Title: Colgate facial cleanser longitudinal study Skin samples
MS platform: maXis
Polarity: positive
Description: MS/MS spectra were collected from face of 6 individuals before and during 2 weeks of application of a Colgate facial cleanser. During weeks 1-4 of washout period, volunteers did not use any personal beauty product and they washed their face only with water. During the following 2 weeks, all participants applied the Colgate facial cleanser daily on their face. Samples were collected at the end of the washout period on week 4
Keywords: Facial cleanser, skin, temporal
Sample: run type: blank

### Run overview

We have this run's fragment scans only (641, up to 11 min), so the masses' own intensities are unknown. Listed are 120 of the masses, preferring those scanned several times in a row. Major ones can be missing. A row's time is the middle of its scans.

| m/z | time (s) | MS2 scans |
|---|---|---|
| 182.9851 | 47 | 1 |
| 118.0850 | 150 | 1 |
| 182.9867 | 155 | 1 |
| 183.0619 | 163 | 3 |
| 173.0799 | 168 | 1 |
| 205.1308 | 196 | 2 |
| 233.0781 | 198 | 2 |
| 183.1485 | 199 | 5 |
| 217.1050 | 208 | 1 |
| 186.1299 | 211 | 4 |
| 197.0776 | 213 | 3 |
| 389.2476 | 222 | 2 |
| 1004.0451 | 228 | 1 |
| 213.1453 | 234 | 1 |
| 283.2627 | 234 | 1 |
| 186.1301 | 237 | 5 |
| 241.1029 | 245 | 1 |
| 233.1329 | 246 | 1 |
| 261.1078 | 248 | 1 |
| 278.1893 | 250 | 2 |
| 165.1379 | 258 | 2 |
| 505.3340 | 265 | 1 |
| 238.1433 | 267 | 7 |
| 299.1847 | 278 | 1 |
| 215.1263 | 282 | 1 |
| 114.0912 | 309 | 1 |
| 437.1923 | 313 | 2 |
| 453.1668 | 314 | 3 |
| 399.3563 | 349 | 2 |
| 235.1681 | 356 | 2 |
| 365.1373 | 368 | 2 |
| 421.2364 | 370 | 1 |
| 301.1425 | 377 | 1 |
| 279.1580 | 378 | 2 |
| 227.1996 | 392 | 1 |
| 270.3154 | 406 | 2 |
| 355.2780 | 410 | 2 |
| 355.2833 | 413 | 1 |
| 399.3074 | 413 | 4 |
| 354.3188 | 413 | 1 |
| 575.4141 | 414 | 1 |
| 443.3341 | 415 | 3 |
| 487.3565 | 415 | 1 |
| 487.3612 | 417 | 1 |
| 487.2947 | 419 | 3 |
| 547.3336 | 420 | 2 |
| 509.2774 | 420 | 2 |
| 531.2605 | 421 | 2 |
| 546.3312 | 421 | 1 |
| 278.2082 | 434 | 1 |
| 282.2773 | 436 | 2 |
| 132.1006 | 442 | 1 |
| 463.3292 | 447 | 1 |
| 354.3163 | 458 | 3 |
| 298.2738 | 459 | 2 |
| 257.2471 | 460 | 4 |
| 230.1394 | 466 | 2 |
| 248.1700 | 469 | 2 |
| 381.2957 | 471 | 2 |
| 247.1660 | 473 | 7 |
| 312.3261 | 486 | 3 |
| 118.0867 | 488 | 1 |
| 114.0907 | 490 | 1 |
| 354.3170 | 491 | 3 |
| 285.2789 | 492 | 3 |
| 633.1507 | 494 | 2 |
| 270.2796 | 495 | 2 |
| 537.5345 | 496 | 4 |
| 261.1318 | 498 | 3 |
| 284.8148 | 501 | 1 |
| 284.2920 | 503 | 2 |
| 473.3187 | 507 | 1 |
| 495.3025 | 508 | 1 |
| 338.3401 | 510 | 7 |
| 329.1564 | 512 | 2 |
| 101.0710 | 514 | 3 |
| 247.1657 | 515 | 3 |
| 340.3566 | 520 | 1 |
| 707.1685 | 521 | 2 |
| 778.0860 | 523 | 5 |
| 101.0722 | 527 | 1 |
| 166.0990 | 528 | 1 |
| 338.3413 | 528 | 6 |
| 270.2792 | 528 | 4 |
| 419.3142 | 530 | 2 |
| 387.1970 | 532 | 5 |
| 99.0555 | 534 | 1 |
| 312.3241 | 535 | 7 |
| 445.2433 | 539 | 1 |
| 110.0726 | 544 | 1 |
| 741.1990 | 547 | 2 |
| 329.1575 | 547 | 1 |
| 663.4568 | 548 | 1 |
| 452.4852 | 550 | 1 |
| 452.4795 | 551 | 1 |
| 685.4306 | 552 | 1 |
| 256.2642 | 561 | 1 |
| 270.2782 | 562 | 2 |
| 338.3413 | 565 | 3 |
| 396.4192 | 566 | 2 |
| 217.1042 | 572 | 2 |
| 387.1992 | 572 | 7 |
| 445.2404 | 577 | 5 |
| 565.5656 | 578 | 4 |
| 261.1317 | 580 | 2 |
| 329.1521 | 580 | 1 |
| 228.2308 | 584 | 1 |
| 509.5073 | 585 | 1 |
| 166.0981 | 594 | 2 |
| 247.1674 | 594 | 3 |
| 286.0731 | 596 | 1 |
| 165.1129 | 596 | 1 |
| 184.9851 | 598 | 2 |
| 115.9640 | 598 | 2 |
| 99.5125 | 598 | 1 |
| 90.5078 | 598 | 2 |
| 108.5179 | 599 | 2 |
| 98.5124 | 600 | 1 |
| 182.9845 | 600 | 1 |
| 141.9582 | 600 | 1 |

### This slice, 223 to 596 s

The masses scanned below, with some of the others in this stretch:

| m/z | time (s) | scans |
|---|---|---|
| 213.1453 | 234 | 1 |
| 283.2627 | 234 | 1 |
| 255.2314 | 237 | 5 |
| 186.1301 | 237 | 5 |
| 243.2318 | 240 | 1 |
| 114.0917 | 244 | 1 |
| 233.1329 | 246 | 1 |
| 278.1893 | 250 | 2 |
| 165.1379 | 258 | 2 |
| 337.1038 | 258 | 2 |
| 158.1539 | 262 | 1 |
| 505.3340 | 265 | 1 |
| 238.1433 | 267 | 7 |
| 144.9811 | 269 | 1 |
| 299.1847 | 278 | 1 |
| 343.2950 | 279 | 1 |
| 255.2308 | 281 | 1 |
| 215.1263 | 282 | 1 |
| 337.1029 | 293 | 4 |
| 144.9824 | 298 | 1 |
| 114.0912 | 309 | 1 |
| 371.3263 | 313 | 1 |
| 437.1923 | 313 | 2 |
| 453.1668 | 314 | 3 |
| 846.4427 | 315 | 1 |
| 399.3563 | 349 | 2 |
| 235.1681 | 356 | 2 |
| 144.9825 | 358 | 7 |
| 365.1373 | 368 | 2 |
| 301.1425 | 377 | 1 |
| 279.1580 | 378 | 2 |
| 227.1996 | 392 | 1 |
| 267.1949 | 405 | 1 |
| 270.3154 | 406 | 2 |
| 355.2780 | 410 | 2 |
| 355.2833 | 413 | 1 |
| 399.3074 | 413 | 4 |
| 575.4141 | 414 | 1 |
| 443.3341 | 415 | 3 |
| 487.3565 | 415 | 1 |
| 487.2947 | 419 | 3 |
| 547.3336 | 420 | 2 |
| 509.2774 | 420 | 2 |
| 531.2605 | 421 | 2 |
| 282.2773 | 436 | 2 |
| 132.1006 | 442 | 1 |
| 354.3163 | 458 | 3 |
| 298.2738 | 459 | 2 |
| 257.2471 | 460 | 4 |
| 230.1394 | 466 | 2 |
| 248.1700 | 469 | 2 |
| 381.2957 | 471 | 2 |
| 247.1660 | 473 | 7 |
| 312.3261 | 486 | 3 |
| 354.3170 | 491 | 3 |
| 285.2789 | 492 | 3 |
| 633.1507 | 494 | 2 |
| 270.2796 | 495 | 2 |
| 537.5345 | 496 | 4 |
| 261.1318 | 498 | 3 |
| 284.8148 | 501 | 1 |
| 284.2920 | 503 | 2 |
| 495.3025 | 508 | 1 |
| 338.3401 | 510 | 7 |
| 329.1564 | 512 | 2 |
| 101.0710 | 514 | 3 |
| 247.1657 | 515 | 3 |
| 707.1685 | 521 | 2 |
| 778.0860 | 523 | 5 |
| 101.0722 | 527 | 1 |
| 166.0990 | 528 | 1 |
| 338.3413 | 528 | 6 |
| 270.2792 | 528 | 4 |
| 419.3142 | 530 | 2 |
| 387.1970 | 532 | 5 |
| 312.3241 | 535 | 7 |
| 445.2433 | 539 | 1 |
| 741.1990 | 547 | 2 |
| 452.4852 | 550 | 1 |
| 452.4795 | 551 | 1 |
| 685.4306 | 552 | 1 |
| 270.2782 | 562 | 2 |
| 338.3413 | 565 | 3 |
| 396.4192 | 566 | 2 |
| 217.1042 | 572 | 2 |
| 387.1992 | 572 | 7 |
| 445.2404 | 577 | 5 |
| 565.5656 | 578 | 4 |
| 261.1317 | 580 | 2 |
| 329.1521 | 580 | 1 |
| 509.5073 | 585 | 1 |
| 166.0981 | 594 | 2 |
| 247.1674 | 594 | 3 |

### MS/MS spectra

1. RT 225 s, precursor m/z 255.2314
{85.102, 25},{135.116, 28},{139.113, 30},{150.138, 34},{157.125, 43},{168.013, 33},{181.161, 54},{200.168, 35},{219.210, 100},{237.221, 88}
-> Neutral losses: H2O to 237.221, 2 H2O to 219.210. Fragment formulas: 237.221 C16H29O+, 219.210 C16H27+. Likely formula C16H30O2 ([M+H]+, ion C16H31O2+). Much of the strong signal is not assigned to this ion.

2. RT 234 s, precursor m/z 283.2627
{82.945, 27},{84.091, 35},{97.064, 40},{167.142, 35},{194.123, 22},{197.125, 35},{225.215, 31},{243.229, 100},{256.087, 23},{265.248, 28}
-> Peaks explained: 167.142 C11H19O+, 97.064 C6H9O+. Composition C18H35O2+; not identified further. Much of the strong signal is not assigned to this ion.

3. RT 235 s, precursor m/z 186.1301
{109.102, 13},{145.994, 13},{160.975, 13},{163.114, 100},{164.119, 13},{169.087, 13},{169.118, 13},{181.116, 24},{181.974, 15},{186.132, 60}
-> Fragments with one fitting formula: 109.102 C8H13+.

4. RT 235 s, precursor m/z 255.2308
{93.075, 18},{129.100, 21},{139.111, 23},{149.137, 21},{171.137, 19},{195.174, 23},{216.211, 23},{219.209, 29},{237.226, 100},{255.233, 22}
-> Neutral losses: 2 H2O to 219.209. Peaks explained: 219.209 C16H27+, 195.174 C13H23O+, 171.137 C10H19O2+, 139.111 C9H15O+. Likely formula C16H30O2 ([M+H]+, ion C16H31O2+). Much of the strong signal is not assigned to this ion.

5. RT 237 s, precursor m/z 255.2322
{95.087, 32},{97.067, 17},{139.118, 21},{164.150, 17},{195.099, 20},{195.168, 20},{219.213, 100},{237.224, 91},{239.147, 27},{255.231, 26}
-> Neutral losses: 2 H2O to 219.213. Likely formula C16H30O2 ([M+H]+, ion C16H31O2+).

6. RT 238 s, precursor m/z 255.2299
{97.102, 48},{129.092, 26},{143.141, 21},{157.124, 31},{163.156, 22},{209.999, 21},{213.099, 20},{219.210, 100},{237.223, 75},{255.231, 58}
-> Neutral losses: 2 H2O to 219.210. Peaks explained: 219.210 C16H27+, 129.092 C7H13O2+, 97.102 C7H13+. Best ion formula, uncertain: C16H31O2+.

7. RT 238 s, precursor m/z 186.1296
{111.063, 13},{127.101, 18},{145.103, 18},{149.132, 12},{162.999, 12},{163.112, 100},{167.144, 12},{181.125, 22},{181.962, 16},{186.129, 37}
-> Not annotated.

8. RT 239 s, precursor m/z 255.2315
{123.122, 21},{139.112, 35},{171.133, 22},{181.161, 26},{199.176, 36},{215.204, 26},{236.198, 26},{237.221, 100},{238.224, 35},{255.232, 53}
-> Neutral losses: H2O to 237.221. Fragment formulas: 237.221 C16H29O+, 139.112 C9H15O+. Likely formula C16H30O2 ([M+H]+, ion C16H31O2+). Much of the strong signal is not assigned to this ion.

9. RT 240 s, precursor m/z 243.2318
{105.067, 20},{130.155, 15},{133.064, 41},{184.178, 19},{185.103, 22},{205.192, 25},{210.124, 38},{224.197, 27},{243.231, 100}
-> Best ion formula, uncertain: C15H31O2+.

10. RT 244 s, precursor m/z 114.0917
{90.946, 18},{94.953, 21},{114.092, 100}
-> Best ion formula, uncertain: C6H12NO+. Possibly formed in the source.

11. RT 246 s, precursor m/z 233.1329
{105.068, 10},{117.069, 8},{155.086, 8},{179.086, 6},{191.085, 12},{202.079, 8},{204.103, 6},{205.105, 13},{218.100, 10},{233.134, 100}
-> Neutral losses: C3H6 to 191.085, C6H6 to 155.086. Composition C18H17+; not identified further. This scan alone may not settle the call.

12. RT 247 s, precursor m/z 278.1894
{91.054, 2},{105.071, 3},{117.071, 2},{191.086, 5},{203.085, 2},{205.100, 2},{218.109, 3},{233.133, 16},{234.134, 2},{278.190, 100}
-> Fragments: 233.133 C18H17+, 191.086 C15H11+. Composition C20H24N+; not identified further.

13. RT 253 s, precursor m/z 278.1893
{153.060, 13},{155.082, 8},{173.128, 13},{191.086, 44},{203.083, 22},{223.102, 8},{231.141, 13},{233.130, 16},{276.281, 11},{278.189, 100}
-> Best ion formula, uncertain: C20H24N+.

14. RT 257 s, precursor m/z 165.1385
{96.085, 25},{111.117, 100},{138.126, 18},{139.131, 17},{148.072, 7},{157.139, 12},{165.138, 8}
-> Best ion formula, uncertain: C10H17N2+. This scan alone may not settle the call.
Chance of each structure for C10H16N2 [M+H]+:
- 0.22 2,5-diisocyano-2,5-dimethylhexane, [C-]#[N+]C(C)(C)CCC(C)(C)[N+]#[C-]
- 0.10 1,8-diisocyanooctane, [C-]#[N+]CCCCCCCC[N+]#[C-]
- 0.07 2,2,5,5-tetramethylhexanedinitrile, CC(C)(C#N)CCC(C)(C)C#N
- 0.03 2,5-diisocyano-2,4-dimethylhexane, [C-]#[N+]C(C)C(C)CC(C)(C)[N+]#[C-]
- 0.58 other

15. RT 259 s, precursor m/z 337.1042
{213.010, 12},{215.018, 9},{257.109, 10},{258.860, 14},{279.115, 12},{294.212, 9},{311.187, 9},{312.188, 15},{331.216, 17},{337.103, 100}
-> Best ion formula, uncertain: C18H18NaO5+. Another ion of the same compound would help confirm this.

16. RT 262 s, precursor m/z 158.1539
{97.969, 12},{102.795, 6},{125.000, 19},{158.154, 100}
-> Best ion formula, uncertain: C9H20NO+. This scan alone may not settle the call.

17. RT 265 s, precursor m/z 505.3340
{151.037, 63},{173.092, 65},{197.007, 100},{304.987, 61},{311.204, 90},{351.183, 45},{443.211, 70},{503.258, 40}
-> Best ion formula, uncertain: C24H50NaO9+. Another ion of the same compound would help confirm this.

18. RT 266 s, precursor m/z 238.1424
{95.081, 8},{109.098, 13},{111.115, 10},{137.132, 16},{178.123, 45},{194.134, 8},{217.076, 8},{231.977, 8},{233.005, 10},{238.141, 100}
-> Neutral losses: C2H4O2 to 178.123. Fragments with one fitting formula: 137.132 C10H17+.

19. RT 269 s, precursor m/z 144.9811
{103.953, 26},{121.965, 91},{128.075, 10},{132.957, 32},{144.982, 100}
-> Best ion formula, uncertain: C2H7ClO3P+. This scan alone may not settle the call. Much of the strong signal is not assigned to this ion.

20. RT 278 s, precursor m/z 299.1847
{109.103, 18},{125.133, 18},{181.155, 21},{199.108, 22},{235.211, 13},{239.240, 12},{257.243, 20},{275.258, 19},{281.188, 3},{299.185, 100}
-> Best ion formula, uncertain: C16H27O5+. Another ion of the same compound would help confirm this.

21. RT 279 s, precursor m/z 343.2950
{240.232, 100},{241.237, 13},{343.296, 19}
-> Composition C19H39N2O3+; not identified further.

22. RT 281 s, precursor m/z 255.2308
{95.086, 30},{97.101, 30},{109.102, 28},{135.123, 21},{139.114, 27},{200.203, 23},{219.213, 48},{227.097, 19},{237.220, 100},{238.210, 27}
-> Neutral losses: H2O to 237.220. Assigned ions: 237.220 C16H29O+, 97.101 C7H13+, 95.086 C7H11+. Likely formula C16H30O2 ([M+H]+, ion C16H31O2+).

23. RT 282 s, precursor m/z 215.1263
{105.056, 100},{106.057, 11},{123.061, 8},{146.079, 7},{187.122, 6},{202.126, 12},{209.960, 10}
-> Formula candidates: C11H19O4+, score 0.12.

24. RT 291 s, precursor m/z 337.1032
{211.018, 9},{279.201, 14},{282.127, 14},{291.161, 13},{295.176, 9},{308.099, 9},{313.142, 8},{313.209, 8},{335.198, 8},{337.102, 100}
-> Best ion formula, uncertain: C18H18NaO5+. Another ion of the same compound would help confirm this.

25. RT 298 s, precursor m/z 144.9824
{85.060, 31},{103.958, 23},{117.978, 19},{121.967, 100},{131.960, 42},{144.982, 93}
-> Best ion formula, uncertain: C5H2N2NaS+. This scan alone may not settle the call. Much of the strong signal is not assigned to this ion.

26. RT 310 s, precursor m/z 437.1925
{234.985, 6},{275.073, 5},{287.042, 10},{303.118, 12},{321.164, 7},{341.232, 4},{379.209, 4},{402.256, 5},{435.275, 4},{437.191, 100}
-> Best ion formula, uncertain: C24H30NaO6+. This scan alone may not settle the call.

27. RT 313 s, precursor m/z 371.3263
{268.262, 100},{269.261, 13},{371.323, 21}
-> Best ion formula, uncertain: C21H43N2O3+.

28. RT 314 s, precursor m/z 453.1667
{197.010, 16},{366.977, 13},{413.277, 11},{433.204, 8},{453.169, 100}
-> Best ion formula, uncertain: C24H30KO6+. Another ion of the same compound would help confirm this.

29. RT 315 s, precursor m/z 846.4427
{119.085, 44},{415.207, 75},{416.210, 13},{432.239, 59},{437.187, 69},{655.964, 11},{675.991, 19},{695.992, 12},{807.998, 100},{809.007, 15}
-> Likely formula C24H30O6 ([2M+NH4]+, ion C48H64NO12+). Another ion of the same compound would help confirm this.

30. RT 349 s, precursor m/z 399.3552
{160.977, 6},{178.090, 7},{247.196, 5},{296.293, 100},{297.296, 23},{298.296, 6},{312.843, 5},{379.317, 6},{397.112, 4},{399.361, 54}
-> Likely formula C23H46N2O3 ([M+H]+, ion C23H47N2O3+). This scan alone may not settle the call.
Chance of each structure for C23H46N2O3 [M+H]+:
- 0.39 pendecamaine, CCCCCCCCCCCCCCCC(=O)NCCC[N+](C)(C)CC(=O)[O-]
- 0.61 other

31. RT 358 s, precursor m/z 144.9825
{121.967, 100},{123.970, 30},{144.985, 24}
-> Best ion formula, uncertain: C5H2N2NaS+. This scan alone may not settle the call. Much of the strong signal is not assigned to this ion.

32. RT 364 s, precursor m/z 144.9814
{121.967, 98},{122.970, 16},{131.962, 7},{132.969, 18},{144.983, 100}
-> Reads as inorganic or metal-containing ion.

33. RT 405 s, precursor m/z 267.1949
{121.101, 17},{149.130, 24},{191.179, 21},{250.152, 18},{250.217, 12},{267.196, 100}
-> Assigned product ions: 191.179 C14H23+, 121.101 C9H13+. Best ion formula, uncertain: C16H27O3+.

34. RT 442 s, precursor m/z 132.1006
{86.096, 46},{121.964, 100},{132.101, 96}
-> Neutral losses: CH2O2 to 86.096. Best ion formula, uncertain: C6H14NO2+. This scan alone may not settle the call.

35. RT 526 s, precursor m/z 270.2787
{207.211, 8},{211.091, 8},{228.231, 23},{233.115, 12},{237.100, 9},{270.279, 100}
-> Peaks explained: 228.231 C14H30NO+, 207.211 C15H27+. Composition C17H36NO+; not identified further.
Chance of each structure for C17H35NO [M+H]+:
- 0.18 N-(propan-2-yl)tetradecanamide, CCCCCCCCCCCCCC(=O)NC(C)C
- 0.04 12-methyl-N-propan-2-yltridecanamide, CC(C)CCCCCCCCCCC(=O)NC(C)C
- 0.78 other

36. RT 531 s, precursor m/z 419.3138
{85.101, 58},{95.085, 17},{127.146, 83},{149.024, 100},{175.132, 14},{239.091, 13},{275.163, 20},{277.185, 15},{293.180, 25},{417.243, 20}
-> Peaks explained: 275.163 C17H23O3+, 149.024 C8H5O3+, 95.085 C7H11+, 85.101 C6H13+. Composition C26H43O4+; not identified further.
Chance of each structure for C26H42O4 [M+H]+:
- 0.17 Diisononyl phthalate, CC(C)CCCCCCOC(=O)c1ccccc1C(=O)OCCCCCCC(C)C
- 0.05 Bis(3,5,5-trimethylhexyl) phthalate, CC(CCOC(=O)c1ccccc1C(=O)OCCC(C)CC(C)(C)C)CC(C)(C)C
- 0.04 CCCC(C)(C)CCCOC(=O)c1ccccc1C(=O)OCCCC(C)CC(C)C
- 0.03 bis(4,5-dimethylheptyl) benzene-1,2-dicarboxylate, CCC(C)C(C)CCCOC(=O)c1ccccc1C(=O)OCCCC(C)C(C)CC
- 0.03 Octyl decyl phthalate, CCCCCCCCCCOC(=O)c1ccccc1C(=O)OCCCCCCCC
- 0.68 other

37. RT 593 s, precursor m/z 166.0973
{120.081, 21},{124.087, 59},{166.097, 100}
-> Likely formula C8H11N3O ([M+H]+, ion C8H12N3O+).
Chance of each structure for C8H11N3O [M+H]+:
- 0.21 N-(4,6-dimethylpyrimidin-2-yl)acetamide, CC(=O)Nc1nc(C)cc(C)n1
- 0.79 other

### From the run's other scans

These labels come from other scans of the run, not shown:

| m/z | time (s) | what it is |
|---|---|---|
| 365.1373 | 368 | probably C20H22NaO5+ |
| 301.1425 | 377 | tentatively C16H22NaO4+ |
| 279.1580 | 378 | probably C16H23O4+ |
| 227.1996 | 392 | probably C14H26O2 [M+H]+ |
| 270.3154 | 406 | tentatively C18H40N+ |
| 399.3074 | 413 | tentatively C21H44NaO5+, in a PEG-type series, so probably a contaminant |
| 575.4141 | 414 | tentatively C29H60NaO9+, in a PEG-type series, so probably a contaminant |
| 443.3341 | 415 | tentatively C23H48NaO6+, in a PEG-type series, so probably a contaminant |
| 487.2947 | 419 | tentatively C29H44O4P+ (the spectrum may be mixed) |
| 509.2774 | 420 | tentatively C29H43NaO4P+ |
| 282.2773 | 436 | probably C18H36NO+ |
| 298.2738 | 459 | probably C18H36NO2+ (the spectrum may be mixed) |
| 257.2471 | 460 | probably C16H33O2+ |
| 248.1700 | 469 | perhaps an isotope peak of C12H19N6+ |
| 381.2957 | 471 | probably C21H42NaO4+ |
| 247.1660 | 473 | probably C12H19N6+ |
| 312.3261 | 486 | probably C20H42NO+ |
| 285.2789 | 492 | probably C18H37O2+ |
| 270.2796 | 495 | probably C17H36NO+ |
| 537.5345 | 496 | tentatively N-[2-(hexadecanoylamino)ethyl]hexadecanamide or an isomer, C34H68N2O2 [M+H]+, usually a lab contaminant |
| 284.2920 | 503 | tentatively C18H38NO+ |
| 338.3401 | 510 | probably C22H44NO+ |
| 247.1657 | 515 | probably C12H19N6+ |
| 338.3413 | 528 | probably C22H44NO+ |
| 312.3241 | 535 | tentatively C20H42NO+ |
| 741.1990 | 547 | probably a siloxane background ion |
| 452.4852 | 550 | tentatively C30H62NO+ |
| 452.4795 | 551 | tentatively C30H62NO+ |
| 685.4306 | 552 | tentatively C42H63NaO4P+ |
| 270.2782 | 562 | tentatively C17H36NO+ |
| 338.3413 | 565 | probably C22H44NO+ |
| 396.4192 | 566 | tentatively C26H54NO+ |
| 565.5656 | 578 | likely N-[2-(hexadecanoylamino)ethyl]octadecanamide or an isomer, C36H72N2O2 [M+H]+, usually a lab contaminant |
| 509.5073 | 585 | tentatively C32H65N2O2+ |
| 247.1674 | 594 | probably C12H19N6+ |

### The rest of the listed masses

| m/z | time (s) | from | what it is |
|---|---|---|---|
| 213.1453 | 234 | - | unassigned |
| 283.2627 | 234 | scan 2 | probably C18H35O2+ (the spectrum may be mixed) |
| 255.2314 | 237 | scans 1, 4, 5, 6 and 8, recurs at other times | probably C16H30O2 [M+H]+ (the spectrum may be mixed) (perhaps background, or a peak's tail) |
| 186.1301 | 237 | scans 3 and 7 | unassigned |
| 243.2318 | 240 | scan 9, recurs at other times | tentatively C15H31O2+ (perhaps background, or a peak's tail) |
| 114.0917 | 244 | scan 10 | tentatively C6H12NO+ |
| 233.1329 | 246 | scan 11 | probably C18H17+ |
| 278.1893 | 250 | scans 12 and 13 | C20H24N+ |
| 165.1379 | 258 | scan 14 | tentatively C10H17N2+ |
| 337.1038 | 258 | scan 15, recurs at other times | tentatively C18H18NaO5+ (perhaps background, or a peak's tail) |
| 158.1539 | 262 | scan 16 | tentatively C9H20NO+ |
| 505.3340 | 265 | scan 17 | tentatively C24H50NaO9+ |
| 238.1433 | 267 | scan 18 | unassigned |
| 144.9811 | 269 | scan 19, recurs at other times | tentatively C2H7ClO3P+ (the spectrum may be mixed) (perhaps background, or a peak's tail) |
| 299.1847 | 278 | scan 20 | tentatively C16H27O5+ |
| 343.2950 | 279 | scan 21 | C19H39N2O3+ |
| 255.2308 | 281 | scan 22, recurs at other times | probably C16H30O2 [M+H]+ (perhaps background, or a peak's tail) |
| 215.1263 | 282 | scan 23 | unassigned |
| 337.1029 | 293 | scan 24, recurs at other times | tentatively C18H18NaO5+ (perhaps background, or a peak's tail) |
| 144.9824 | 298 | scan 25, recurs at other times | tentatively C5H2N2NaS+ (the spectrum may be mixed) (perhaps background, or a peak's tail) |
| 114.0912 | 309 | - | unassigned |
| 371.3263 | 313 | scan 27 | tentatively C21H43N2O3+ |
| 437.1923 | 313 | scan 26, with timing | probably [M+Na]+ of the molecule that gives 846.4427 (C24H30O6) |
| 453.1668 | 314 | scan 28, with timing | probably [M+K]+ of the molecule that gives 846.4427 (C24H30O6) |
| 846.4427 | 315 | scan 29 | probably C24H30O6 [2M+NH4]+ |
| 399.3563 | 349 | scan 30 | probably C23H46N2O3 [M+H]+ |
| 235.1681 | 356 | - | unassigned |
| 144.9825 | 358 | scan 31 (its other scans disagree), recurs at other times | tentatively C5H2N2NaS+ (the spectrum may be mixed) (perhaps background, or a peak's tail) |
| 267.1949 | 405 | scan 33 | tentatively C16H27O3+ |
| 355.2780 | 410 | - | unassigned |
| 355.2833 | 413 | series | likely a PEG-type polymer or detergent, one of a series with steps of C2H4O |
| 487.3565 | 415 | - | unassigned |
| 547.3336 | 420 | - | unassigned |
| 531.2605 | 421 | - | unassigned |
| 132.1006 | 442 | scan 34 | tentatively C6H14NO2+ |
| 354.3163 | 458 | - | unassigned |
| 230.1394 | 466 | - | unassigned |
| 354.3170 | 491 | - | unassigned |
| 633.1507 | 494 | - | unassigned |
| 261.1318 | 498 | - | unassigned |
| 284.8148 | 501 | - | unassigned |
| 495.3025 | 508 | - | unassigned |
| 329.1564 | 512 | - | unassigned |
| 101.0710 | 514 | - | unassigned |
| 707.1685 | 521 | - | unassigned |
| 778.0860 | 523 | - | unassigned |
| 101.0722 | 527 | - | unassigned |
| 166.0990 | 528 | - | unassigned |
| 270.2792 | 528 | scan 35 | C17H36NO+ |
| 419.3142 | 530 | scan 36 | C26H43O4+ |
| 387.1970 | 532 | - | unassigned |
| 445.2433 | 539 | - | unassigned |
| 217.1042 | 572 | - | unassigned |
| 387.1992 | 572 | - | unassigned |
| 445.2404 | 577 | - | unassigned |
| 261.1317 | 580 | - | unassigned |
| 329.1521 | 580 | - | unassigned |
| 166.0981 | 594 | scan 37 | probably C8H11N3O [M+H]+ |

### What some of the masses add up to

- At 315 s, 3 masses probably come from one molecule, C24H30O6: 846.4427 [2M+NH4]+, 437.1923 [M+Na]+ and 453.1668 [M+K]+.